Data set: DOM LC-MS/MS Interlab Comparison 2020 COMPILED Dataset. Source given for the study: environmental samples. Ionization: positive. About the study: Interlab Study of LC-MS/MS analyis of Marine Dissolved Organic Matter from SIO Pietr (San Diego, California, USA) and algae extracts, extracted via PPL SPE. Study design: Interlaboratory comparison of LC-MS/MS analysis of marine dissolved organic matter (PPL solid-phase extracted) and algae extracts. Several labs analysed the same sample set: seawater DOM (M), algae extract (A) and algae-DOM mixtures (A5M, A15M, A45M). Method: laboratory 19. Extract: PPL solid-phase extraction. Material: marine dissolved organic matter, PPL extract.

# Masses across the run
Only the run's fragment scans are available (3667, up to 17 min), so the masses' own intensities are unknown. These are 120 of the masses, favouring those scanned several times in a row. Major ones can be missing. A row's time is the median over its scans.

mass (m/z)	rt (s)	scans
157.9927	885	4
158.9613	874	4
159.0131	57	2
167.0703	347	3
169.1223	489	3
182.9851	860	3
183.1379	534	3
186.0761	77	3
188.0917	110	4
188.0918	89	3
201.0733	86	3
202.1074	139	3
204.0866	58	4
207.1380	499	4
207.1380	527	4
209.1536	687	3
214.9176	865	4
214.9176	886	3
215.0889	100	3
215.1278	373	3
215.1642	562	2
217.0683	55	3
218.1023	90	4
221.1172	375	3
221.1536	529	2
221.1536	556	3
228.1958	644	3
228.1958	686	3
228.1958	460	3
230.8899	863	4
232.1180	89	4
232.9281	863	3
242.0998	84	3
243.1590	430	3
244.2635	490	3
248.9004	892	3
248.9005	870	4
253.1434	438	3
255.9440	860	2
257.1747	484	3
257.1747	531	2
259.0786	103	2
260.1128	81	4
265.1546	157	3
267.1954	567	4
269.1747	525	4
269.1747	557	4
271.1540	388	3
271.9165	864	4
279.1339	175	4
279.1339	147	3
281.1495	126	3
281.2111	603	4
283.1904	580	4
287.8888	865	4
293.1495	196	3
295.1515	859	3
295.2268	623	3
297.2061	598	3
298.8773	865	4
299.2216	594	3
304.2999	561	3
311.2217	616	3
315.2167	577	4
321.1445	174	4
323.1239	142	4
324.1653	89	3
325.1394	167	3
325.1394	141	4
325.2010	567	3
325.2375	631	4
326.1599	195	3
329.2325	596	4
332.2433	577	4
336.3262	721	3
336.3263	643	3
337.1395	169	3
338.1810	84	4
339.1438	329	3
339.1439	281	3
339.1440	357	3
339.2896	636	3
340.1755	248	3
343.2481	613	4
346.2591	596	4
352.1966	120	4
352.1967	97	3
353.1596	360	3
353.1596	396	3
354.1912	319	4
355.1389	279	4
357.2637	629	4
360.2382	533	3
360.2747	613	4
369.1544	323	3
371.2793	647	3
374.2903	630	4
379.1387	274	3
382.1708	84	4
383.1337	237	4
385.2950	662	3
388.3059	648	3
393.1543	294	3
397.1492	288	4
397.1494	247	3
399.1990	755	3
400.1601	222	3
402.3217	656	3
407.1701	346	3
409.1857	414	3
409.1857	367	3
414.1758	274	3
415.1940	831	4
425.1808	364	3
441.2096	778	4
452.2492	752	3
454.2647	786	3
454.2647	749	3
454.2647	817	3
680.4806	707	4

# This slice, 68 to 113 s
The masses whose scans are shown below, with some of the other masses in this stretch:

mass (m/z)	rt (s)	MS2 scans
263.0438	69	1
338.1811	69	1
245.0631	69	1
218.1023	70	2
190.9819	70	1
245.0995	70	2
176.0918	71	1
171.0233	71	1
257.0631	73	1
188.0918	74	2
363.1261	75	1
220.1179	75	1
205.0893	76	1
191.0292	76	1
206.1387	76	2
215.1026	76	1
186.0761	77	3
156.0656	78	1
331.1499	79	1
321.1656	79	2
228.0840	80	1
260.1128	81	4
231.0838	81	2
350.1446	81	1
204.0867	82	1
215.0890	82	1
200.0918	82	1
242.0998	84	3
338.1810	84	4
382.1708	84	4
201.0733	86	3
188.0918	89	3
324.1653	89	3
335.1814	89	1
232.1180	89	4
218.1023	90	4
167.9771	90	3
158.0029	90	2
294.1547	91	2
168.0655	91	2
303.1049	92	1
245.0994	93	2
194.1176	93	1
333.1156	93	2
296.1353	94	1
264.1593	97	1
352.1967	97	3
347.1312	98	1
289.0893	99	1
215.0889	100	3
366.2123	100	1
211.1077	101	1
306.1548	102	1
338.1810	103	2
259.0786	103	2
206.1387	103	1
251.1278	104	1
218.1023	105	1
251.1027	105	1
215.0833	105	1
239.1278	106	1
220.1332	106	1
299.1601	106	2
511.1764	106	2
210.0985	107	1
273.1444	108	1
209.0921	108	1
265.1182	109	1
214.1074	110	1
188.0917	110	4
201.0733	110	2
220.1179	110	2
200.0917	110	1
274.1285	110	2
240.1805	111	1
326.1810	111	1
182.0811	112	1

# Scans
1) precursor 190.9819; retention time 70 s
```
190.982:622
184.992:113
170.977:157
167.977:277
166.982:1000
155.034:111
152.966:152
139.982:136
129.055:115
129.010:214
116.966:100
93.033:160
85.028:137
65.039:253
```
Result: Reads as metal adduct ion. (p = 0.50)

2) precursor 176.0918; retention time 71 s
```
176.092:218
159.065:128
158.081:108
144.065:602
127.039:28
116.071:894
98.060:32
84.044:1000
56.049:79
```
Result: Tentatively dimethyl 2-aminopentanedioate, COC(=O)CCC(N)C(=O)OC (C7H13NO4, [M+H]+). (p = 0.70).
Structure candidates for C7H13NO4 [M+H]+, most likely first:
  dimethyl 2-aminopentanedioate, COC(=O)CCC(N)C(=O)OC (0.70)
  other (0.30)
Peak formulas, by exact mass:
  176.092 = C7H14NO4+ precursor
  159.065 = C7H11O4+ (loss of NH3)
  158.081 = C7H12NO3+ (loss of H2O)
  144.065 = C6H10NO3+ (loss of CH4O)
  116.071 = C5H10NO2+ (loss of C2H4O2)
  84.044 = C4H6NO+ (loss of C3H8O3)
  56.049 = C3H6N+ (loss of C4H8O4)

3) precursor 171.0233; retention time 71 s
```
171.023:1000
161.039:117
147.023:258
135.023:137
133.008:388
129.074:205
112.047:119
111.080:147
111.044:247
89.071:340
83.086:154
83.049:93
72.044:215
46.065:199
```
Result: Small ions: 111.044 C6H7O2+, 83.049 C5H7O+, 72.044 C3H6NO+.

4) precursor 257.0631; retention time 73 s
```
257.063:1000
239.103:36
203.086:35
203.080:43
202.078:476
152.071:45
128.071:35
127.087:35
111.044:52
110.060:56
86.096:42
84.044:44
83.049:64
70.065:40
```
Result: Ion formula C9H14NaO7+; adduct and structure open. This ion alone may not settle the call.

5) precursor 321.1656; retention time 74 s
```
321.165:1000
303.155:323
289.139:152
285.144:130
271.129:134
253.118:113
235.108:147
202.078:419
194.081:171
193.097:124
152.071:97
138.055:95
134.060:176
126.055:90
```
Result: Ion C13H25N2O7+, likely [M+H]+ of C13H24N2O7; structure open. (p = 0.94).
Peak formulas, by exact mass:
  321.165 = C13H25N2O7+ precursor
  303.155 = C13H23N2O6+ (loss of H2O)
  289.139 = C12H21N2O6+ (loss of CH4O)
  285.144 = C13H21N2O5+ (loss of 2 H2O)
  271.129 = C12H19N2O5+
  253.118 = C12H17N2O4+
  235.108 = C12H15N2O3+
  194.081 = C10H12NO3+
  193.097 = C10H13N2O2+
  152.071 = C8H10NO2+
  138.055 = C7H8NO2+
  134.060 = C8H8NO+
  126.055 = C6H8NO2+ (loss of C7H17NO5)

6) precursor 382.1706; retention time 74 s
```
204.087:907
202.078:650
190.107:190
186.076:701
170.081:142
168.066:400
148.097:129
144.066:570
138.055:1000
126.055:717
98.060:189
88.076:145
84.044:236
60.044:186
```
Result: [M+H]+ of C15H27NO10; a weak lead is alpha-Fucp-(1->3)-GlcpNAcOMe, COC1OC(CO)C(O)C(OC2OC(C)C(O)C(O)C2O)C1NC(C)=O or something close to it. (p = 0.50). Likely class: Organooxygen compounds.
Peak formulas, by exact mass:
  204.087 = C8H14NO5+ (loss of C7H14O5)
  190.107 = C8H16NO4+ (loss of C7H12O6)
  186.076 = C8H12NO4+ (loss of C7H16O6)
  170.081 = C8H12NO3+
  168.066 = C8H10NO3+
  148.097 = C6H14NO3+
  144.066 = C6H10NO3+
  138.055 = C7H8NO2+
  126.055 = C6H8NO2+
  98.060 = C5H8NO+
  88.076 = C4H10NO+
  84.044 = C4H6NO+
  60.044 = C2H6NO+

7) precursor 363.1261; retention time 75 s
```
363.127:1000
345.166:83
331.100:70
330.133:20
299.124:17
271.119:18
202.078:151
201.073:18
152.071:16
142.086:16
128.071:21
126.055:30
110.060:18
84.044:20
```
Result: Best ion formula, uncertain: C13H24NaO10+. This ion alone may not settle the call.

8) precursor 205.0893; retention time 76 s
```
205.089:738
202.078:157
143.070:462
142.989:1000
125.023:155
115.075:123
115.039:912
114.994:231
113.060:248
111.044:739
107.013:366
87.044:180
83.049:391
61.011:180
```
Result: Small ions: 143.070 C7H11O3+, 115.075 C6H11O2+, 115.039 C5H7O3+, 113.060 C6H9O2+, 87.044 C4H7O2+, 83.049 C5H7O+.

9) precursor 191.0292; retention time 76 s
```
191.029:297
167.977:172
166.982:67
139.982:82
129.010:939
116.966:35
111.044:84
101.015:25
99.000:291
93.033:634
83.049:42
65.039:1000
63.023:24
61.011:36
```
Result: Small ions: 65.039 C5H5+. Candidate ion formulas, none certain: C7H12O2PS+ 0.10.

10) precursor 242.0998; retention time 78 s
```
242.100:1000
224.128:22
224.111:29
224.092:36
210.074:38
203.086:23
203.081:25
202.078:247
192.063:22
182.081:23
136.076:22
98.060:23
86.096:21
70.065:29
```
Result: Ion formula C9H17NNaO5+; adduct and structure open. This ion alone may not settle the call.

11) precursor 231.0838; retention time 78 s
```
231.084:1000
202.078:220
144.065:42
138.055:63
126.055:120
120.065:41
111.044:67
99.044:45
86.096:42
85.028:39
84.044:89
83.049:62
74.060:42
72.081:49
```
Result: Small ions: 138.055 C7H8NO2+, 126.055 C6H8NO2+, 120.065 C4H10NO3+, 84.044 C4H6NO+, 74.060 C3H8NO+, 72.081 C4H10N+.

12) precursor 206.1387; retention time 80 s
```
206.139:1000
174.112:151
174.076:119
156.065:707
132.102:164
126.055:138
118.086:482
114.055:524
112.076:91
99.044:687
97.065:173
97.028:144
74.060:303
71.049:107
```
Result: Ion formula C9H20NO4+; adduct and structure open. (p = 0.94).
Peak formulas, by exact mass:
  206.139 = C9H20NO4+ precursor
  174.112 = C8H16NO3+ (loss of CH4O)
  132.102 = C6H14NO2+ (loss of C3H6O2)
  126.055 = C6H8NO2+
  118.086 = C5H12NO2+ (loss of C4H8O2)
  112.076 = C6H10NO+
  99.044 = C5H7O2+
  97.065 = C6H9O+
  97.028 = C5H5O2+
  74.060 = C3H8NO+ (loss of C6H12O3)
  71.049 = C4H7O+ (loss of C5H13NO3)

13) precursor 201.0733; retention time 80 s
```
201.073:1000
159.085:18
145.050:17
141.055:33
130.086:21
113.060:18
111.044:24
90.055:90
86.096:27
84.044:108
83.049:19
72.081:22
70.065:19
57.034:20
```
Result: Small ions: 145.050 C6H9O4+, 90.055 C3H8NO2+, 84.044 C4H6NO+, 70.065 C4H8N+, 57.034 C3H5O+.

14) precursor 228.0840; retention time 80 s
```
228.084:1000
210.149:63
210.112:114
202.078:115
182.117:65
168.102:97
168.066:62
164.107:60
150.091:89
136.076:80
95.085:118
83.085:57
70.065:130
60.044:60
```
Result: Best ion formula, uncertain: C8H15NNaO5+. This ion alone may not settle the call. (p = 0.75).
Peak formulas, by exact mass:
  228.084 = C8H15NNaO5+ precursor
  168.066 = C8H10NO3+
  136.076 = C8H10NO+
  95.085 = C7H11+ (loss of CH4NNaO5)
  83.085 = C6H11+ (loss of C2H4NNaO5)
  70.065 = C4H8N+ (loss of C4H7NaO5)
  60.044 = C2H6NO+ (loss of C6H9NaO4)

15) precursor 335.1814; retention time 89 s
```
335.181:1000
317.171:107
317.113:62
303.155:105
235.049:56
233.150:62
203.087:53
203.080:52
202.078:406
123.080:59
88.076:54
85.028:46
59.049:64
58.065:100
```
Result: Best ion formula, uncertain: C14H27N2O7+. This ion alone may not settle the call. (p = 0.87).
Peak formulas, by exact mass:
  335.181 = C14H27N2O7+ precursor
  317.171 = C14H25N2O6+ (loss of H2O)
  303.155 = C13H23N2O6+ (loss of CH4O)
  233.150 = C10H21N2O4+ (loss of C4H6O3)
  88.076 = C4H10NO+
  85.028 = C4H5O2+
  59.049 = C3H7O+
  58.065 = C3H8N+

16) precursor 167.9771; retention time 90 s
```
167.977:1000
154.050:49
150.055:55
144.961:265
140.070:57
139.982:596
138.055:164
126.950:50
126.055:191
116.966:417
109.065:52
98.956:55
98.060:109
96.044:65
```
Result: Precursor loses CO to 139.982.

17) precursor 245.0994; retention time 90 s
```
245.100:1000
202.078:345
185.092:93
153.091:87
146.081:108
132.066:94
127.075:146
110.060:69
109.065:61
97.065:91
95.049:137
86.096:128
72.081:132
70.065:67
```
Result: Small ions: 110.060 C6H8NO+, 109.065 C7H9O+, 95.049 C6H7O+, 86.096 C5H12N+, 72.081 C4H10N+, 70.065 C4H8N+.

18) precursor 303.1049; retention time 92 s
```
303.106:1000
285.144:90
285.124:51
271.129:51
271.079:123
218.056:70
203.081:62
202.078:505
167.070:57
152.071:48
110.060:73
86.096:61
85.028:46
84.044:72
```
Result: Precursor loses CH4O to 271.079. Small ions: 167.070 C9H11O3+, 152.071 C8H10NO2+, 110.060 C6H8NO+, 86.096 C5H12N+, 85.028 C4H5O2+, 84.044 C4H6NO+.

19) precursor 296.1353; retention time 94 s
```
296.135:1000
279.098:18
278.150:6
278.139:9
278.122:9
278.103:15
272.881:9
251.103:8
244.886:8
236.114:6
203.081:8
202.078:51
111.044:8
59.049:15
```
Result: Precursor loses C2H4O2 to 236.114. Small ions: 111.044 C6H7O2+, 59.049 C3H7O+.

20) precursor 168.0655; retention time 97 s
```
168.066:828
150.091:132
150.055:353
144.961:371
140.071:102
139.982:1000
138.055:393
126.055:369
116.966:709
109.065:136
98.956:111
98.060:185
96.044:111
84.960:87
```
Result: Ion formula C8H10NO3+; adduct and structure open.

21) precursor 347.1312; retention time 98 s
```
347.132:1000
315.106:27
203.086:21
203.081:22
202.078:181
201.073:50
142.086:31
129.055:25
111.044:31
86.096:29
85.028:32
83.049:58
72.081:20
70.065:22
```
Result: Precursor loses CH4O to 315.106, C6H10O4 to 201.073. Small ions: 142.086 C7H12NO2+, 129.055 C6H9O3+, 111.044 C6H7O2+, 86.096 C5H12N+, 85.028 C4H5O2+, 83.049 C5H7O+, 72.081 C4H10N+, 70.065 C4H8N+.

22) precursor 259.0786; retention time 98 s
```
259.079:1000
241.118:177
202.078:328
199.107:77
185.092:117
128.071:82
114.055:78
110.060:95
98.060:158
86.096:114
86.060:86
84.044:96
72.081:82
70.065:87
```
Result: Small ions: 128.071 C6H10NO2+, 114.055 C5H8NO2+, 110.060 C6H8NO+, 98.060 C5H8NO+, 86.060 C4H8NO+, 84.044 C4H6NO+, 72.081 C4H10N+, 70.065 C4H8N+.

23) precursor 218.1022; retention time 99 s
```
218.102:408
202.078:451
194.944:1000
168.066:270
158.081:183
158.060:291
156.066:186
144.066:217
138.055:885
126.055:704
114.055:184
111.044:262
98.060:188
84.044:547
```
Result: Ion formula C9H16NO5+; adduct and structure open. (p = 1.00).
Structure candidates, most likely first:
  COCC1OC(O)C(NC(C)=O)C(O)C1O as [M+H-H2O]+ (0.08)
  COC1C(O)C(CO)OC(O)C1NC(C)=O as [M+H-H2O]+ (0.04)
  COC1C(CO)OC(O)C(NC(C)=O)C1O as [M+H-H2O]+ (0.04)
  COC1C2COC(O2)C(NC(C)=O)C1O as [M+H]+ (0.04)
  other (0.80)
Peak formulas, by exact mass:
  218.102 = C9H16NO5+ precursor
  168.066 = C8H10NO3+
  158.081 = C7H12NO3+ (loss of C2H4O2)
  156.066 = C7H10NO3+ (loss of C2H6O2)
  144.066 = C6H10NO3+ (loss of C3H6O2)
  138.055 = C7H8NO2+
  126.055 = C6H8NO2+ (loss of C3H8O3)
  114.055 = C5H8NO2+ (loss of C4H8O3)
  111.044 = C6H7O2+ (loss of C3H9NO3)
  98.060 = C5H8NO+ (loss of C4H8O4)
  84.044 = C4H6NO+ (loss of C5H10O4)

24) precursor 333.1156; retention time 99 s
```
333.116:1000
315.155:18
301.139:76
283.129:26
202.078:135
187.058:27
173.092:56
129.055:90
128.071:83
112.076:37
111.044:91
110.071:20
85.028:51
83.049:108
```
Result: Precursor loses C6H10O4 to 187.058. Small ions: 173.092 C7H13N2O3+, 129.055 C6H9O3+, 128.071 C6H10NO2+, 112.076 C6H10NO+, 111.044 C6H7O2+, 110.071 C5H8N3+, 85.028 C4H5O2+, 83.049 C5H7O+.

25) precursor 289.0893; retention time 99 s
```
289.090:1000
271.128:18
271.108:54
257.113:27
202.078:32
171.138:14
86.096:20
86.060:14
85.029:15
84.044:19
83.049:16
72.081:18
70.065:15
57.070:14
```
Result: Small ions: 86.096 C5H12N+, 86.060 C4H8NO+, 85.029 C4H5O2+, 84.044 C4H6NO+, 83.049 C5H7O+, 72.081 C4H10N+, 70.065 C4H8N+, 57.070 C4H9+.

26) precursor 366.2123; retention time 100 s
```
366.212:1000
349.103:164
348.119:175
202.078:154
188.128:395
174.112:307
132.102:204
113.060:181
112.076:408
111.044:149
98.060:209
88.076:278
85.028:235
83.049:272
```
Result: Ion C16H32NO8+, likely [M+H]+ of C16H31NO8; structure open. (p = 0.85).
Peak formulas, by exact mass:
  366.212 = C16H32NO8+ precursor
  188.128 = C9H18NO3+ (loss of C7H14O5)
  174.112 = C8H16NO3+ (loss of C8H16O5)
  132.102 = C6H14NO2+
  113.060 = C6H9O2+
  112.076 = C6H10NO+
  111.044 = C6H7O2+
  98.060 = C5H8NO+
  88.076 = C4H10NO+
  85.028 = C4H5O2+
  83.049 = C5H7O+

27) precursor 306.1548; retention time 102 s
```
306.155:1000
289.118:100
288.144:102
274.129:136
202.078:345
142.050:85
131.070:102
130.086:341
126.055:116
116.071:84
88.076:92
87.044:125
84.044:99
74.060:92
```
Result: Precursor loses H2O to 288.144, CH4O to 274.129. Small ions: 142.050 C6H8NO3+, 131.070 C6H11O3+, 130.086 C6H12NO2+, 126.055 C6H8NO2+, 116.071 C5H10NO2+, 88.076 C4H10NO+, 87.044 C4H7O2+, 84.044 C4H6NO+, 74.060 C3H8NO+.

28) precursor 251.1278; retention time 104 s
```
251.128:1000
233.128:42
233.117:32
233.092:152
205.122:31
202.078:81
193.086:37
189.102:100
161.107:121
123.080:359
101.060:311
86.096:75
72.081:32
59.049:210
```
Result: Small ions: 161.107 C10H13N2+, 101.060 C5H9O2+, 86.096 C5H12N+, 72.081 C4H10N+, 59.049 C3H7O+.

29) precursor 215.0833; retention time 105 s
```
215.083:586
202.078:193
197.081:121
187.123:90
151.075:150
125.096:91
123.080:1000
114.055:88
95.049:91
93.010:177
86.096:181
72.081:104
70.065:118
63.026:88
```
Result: Small ions: 151.075 C9H11O2+, 125.096 C8H13O+, 114.055 C5H8NO2+, 95.049 C6H7O+, 86.096 C5H12N+, 72.081 C4H10N+, 70.065 C4H8N+.

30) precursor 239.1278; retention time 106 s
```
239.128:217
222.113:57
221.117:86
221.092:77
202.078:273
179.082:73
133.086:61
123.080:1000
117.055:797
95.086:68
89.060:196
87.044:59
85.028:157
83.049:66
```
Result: Ion C13H19O4+, likely [M+H]+ of C13H18O4; structure open. (p = 0.82).
Peak formulas, by exact mass:
  239.128 = C13H19O4+ precursor
  221.117 = C13H17O3+ (loss of H2O)
  133.086 = C6H13O3+ (loss of C7H6O)
  117.055 = C5H9O3+ (loss of C8H10O)
  95.086 = C7H11+ (loss of C6H8O4)
  89.060 = C4H9O2+ (loss of C9H10O2)
  87.044 = C4H7O2+ (loss of C9H12O2)
  85.028 = C4H5O2+ (loss of C9H14O2)
  83.049 = C5H7O+ (loss of C8H12O3)

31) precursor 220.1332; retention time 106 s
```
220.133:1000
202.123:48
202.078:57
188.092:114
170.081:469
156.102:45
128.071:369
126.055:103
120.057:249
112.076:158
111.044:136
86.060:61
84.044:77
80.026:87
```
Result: Ion C13H18NO2+, likely [M+H]+ of C13H17NO2; structure open. (p = 0.78).
Peak formulas, by exact mass:
  220.133 = C13H18NO2+ precursor
  202.123 = C13H16NO+ (loss of H2O)
  156.102 = C8H14NO2+ (loss of C5H4)
  128.071 = C6H10NO2+ (loss of C7H8)
  126.055 = C6H8NO2+ (loss of C7H10)
  120.057 = C8H8O+•
  112.076 = C6H10NO+ (loss of C7H8O)
  111.044 = C6H7O2+ (loss of C7H11N)
  86.060 = C4H8NO+ (loss of C9H10O)
  84.044 = C4H6NO+ (loss of C9H12O)
  80.026 = C5H4O+•

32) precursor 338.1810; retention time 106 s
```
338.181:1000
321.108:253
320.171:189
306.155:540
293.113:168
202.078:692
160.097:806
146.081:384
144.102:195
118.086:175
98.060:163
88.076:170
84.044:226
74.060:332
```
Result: Ion C14H28NO8+, likely [M+H]+ of C14H27NO8; structure open. (p = 0.74).
Peak formulas, by exact mass:
  338.181 = C14H28NO8+ precursor
  320.171 = C14H26NO7+ (loss of H2O)
  306.155 = C13H24NO7+ (loss of CH4O)
  160.097 = C7H14NO3+ (loss of C7H14O5)
  146.081 = C6H12NO3+ (loss of C8H16O5)
  144.102 = C7H14NO2+ (loss of C7H14O6)
  118.086 = C5H12NO2+
  98.060 = C5H8NO+
  88.076 = C4H10NO+
  84.044 = C4H6NO+
  74.060 = C3H8NO+

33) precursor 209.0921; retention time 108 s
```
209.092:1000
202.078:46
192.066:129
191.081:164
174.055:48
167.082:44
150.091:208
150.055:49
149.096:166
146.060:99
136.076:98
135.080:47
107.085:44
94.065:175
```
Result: [M+H]+ of C10H12N2O3; a weak lead is Kynurenine, Nc1ccccc1C(=O)CC(N)C(=O)O or something close to it. (p = 0.69).
Structure candidates for C10H12N2O3 [M+H]+, most likely first:
  Kynurenine, Nc1ccccc1C(=O)CC(N)C(=O)O (0.31)
  other (0.69)
Peak formulas, by exact mass:
  209.092 = C10H13N2O3+ precursor
  192.066 = C10H10NO3+ (loss of NH3)
  191.081 = C10H11N2O2+ (loss of H2O)
  174.055 = C10H8NO2+ (loss of H2O + NH3)
  167.082 = C8H11N2O2+ (loss of C2H2O)
  150.091 = C9H12NO+ (loss of CHNO2)
  150.055 = C8H8NO2+ (loss of C2H5NO)
  146.060 = C9H8NO+ (loss of CH5NO2)
  136.076 = C8H10NO+ (loss of C2H3NO2)
  135.080 = C9H11O+ (loss of CH2N2O2)
  107.085 = C8H11+ (loss of C2H2N2O3)
  94.065 = C6H8N+ (loss of C4H5NO3)

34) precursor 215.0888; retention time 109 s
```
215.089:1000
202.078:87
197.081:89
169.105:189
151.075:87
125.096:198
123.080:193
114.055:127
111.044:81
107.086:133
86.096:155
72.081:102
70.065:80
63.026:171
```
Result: Small ions: 72.081 C4H10N+, 70.065 C4H8N+.

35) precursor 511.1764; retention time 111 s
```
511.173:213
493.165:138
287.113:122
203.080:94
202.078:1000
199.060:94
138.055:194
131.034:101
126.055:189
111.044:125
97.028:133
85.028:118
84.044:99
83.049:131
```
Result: Precursor loses H2O to 493.165. Candidate ion formulas, none certain: C19H31N2O14+ 0.70. The first would be C19H30N2O14 as [M+H]+. Assuming C19H31N2O14+: assigned product ions: 493.165 C19H29N2O13+, 287.113 C13H19O7+, 199.060 C9H11O5+, 138.055 C7H8NO2+, 131.034 C5H7O4+, 126.055 C6H8NO2+, 111.044 C6H7O2+, 97.028 C5H5O2+, 85.028 C4H5O2+, 84.044 C4H6NO+, 83.049 C5H7O+.

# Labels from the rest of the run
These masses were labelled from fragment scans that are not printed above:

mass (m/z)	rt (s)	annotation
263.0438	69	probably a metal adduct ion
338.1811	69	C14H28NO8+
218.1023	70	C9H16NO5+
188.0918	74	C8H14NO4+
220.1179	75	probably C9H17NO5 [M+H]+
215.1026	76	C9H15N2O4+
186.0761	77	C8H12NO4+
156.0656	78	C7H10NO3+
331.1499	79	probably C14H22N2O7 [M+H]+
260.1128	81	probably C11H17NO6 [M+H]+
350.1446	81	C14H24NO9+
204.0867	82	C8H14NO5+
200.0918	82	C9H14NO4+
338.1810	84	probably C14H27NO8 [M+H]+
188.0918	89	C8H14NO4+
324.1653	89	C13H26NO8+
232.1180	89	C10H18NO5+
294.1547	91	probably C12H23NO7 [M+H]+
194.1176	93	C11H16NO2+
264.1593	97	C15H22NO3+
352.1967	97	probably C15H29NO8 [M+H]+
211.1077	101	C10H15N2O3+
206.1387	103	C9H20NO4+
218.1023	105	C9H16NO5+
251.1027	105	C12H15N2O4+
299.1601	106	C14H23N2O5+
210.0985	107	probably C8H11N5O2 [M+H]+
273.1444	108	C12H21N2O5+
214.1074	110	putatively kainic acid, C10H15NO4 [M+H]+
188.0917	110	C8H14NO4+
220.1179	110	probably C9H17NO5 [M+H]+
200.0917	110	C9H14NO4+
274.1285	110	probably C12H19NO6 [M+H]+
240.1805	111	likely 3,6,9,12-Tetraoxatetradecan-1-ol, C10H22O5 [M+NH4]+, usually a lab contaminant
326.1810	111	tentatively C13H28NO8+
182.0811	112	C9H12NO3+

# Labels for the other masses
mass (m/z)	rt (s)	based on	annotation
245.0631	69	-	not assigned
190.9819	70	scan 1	probably a metal adduct ion
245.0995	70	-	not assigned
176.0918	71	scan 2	tentatively dimethyl 2-aminopentanedioate, C7H13NO4 [M+H]+
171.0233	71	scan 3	not assigned
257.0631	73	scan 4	probably C9H14NaO7+
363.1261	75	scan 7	tentatively C13H24NaO10+
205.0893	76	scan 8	not assigned
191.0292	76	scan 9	not assigned
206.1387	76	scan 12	C9H20NO4+
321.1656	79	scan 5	probably C13H24N2O7 [M+H]+
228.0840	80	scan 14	tentatively C8H15NNaO5+
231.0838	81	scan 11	not assigned
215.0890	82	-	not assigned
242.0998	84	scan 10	probably C9H17NNaO5+
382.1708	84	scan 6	tentatively alpha-Fucp-(1->3)-GlcpNAcOMe or an isomer, C15H27NO10 [M+H]+
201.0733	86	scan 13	not assigned
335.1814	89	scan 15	tentatively C14H27N2O7+
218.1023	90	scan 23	C9H16NO5+
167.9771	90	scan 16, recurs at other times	not assigned (perhaps background, or a peak's tail)
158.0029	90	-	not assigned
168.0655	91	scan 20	probably C8H10NO3+
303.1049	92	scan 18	not assigned
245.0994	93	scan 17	not assigned
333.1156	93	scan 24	not assigned
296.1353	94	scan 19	not assigned
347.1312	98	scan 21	not assigned
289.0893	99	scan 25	not assigned
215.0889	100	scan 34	not assigned
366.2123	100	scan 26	probably C16H31NO8 [M+H]+
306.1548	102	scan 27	not assigned
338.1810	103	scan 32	probably C14H27NO8 [M+H]+
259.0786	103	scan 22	not assigned
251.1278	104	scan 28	not assigned
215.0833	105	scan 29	not assigned
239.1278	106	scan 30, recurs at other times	probably C13H18O4 [M+H]+ (perhaps background, or a peak's tail)
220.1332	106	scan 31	probably C13H17NO2 [M+H]+
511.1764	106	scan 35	not assigned
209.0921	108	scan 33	tentatively Kynurenine or an isomer, C10H12N2O3 [M+H]+
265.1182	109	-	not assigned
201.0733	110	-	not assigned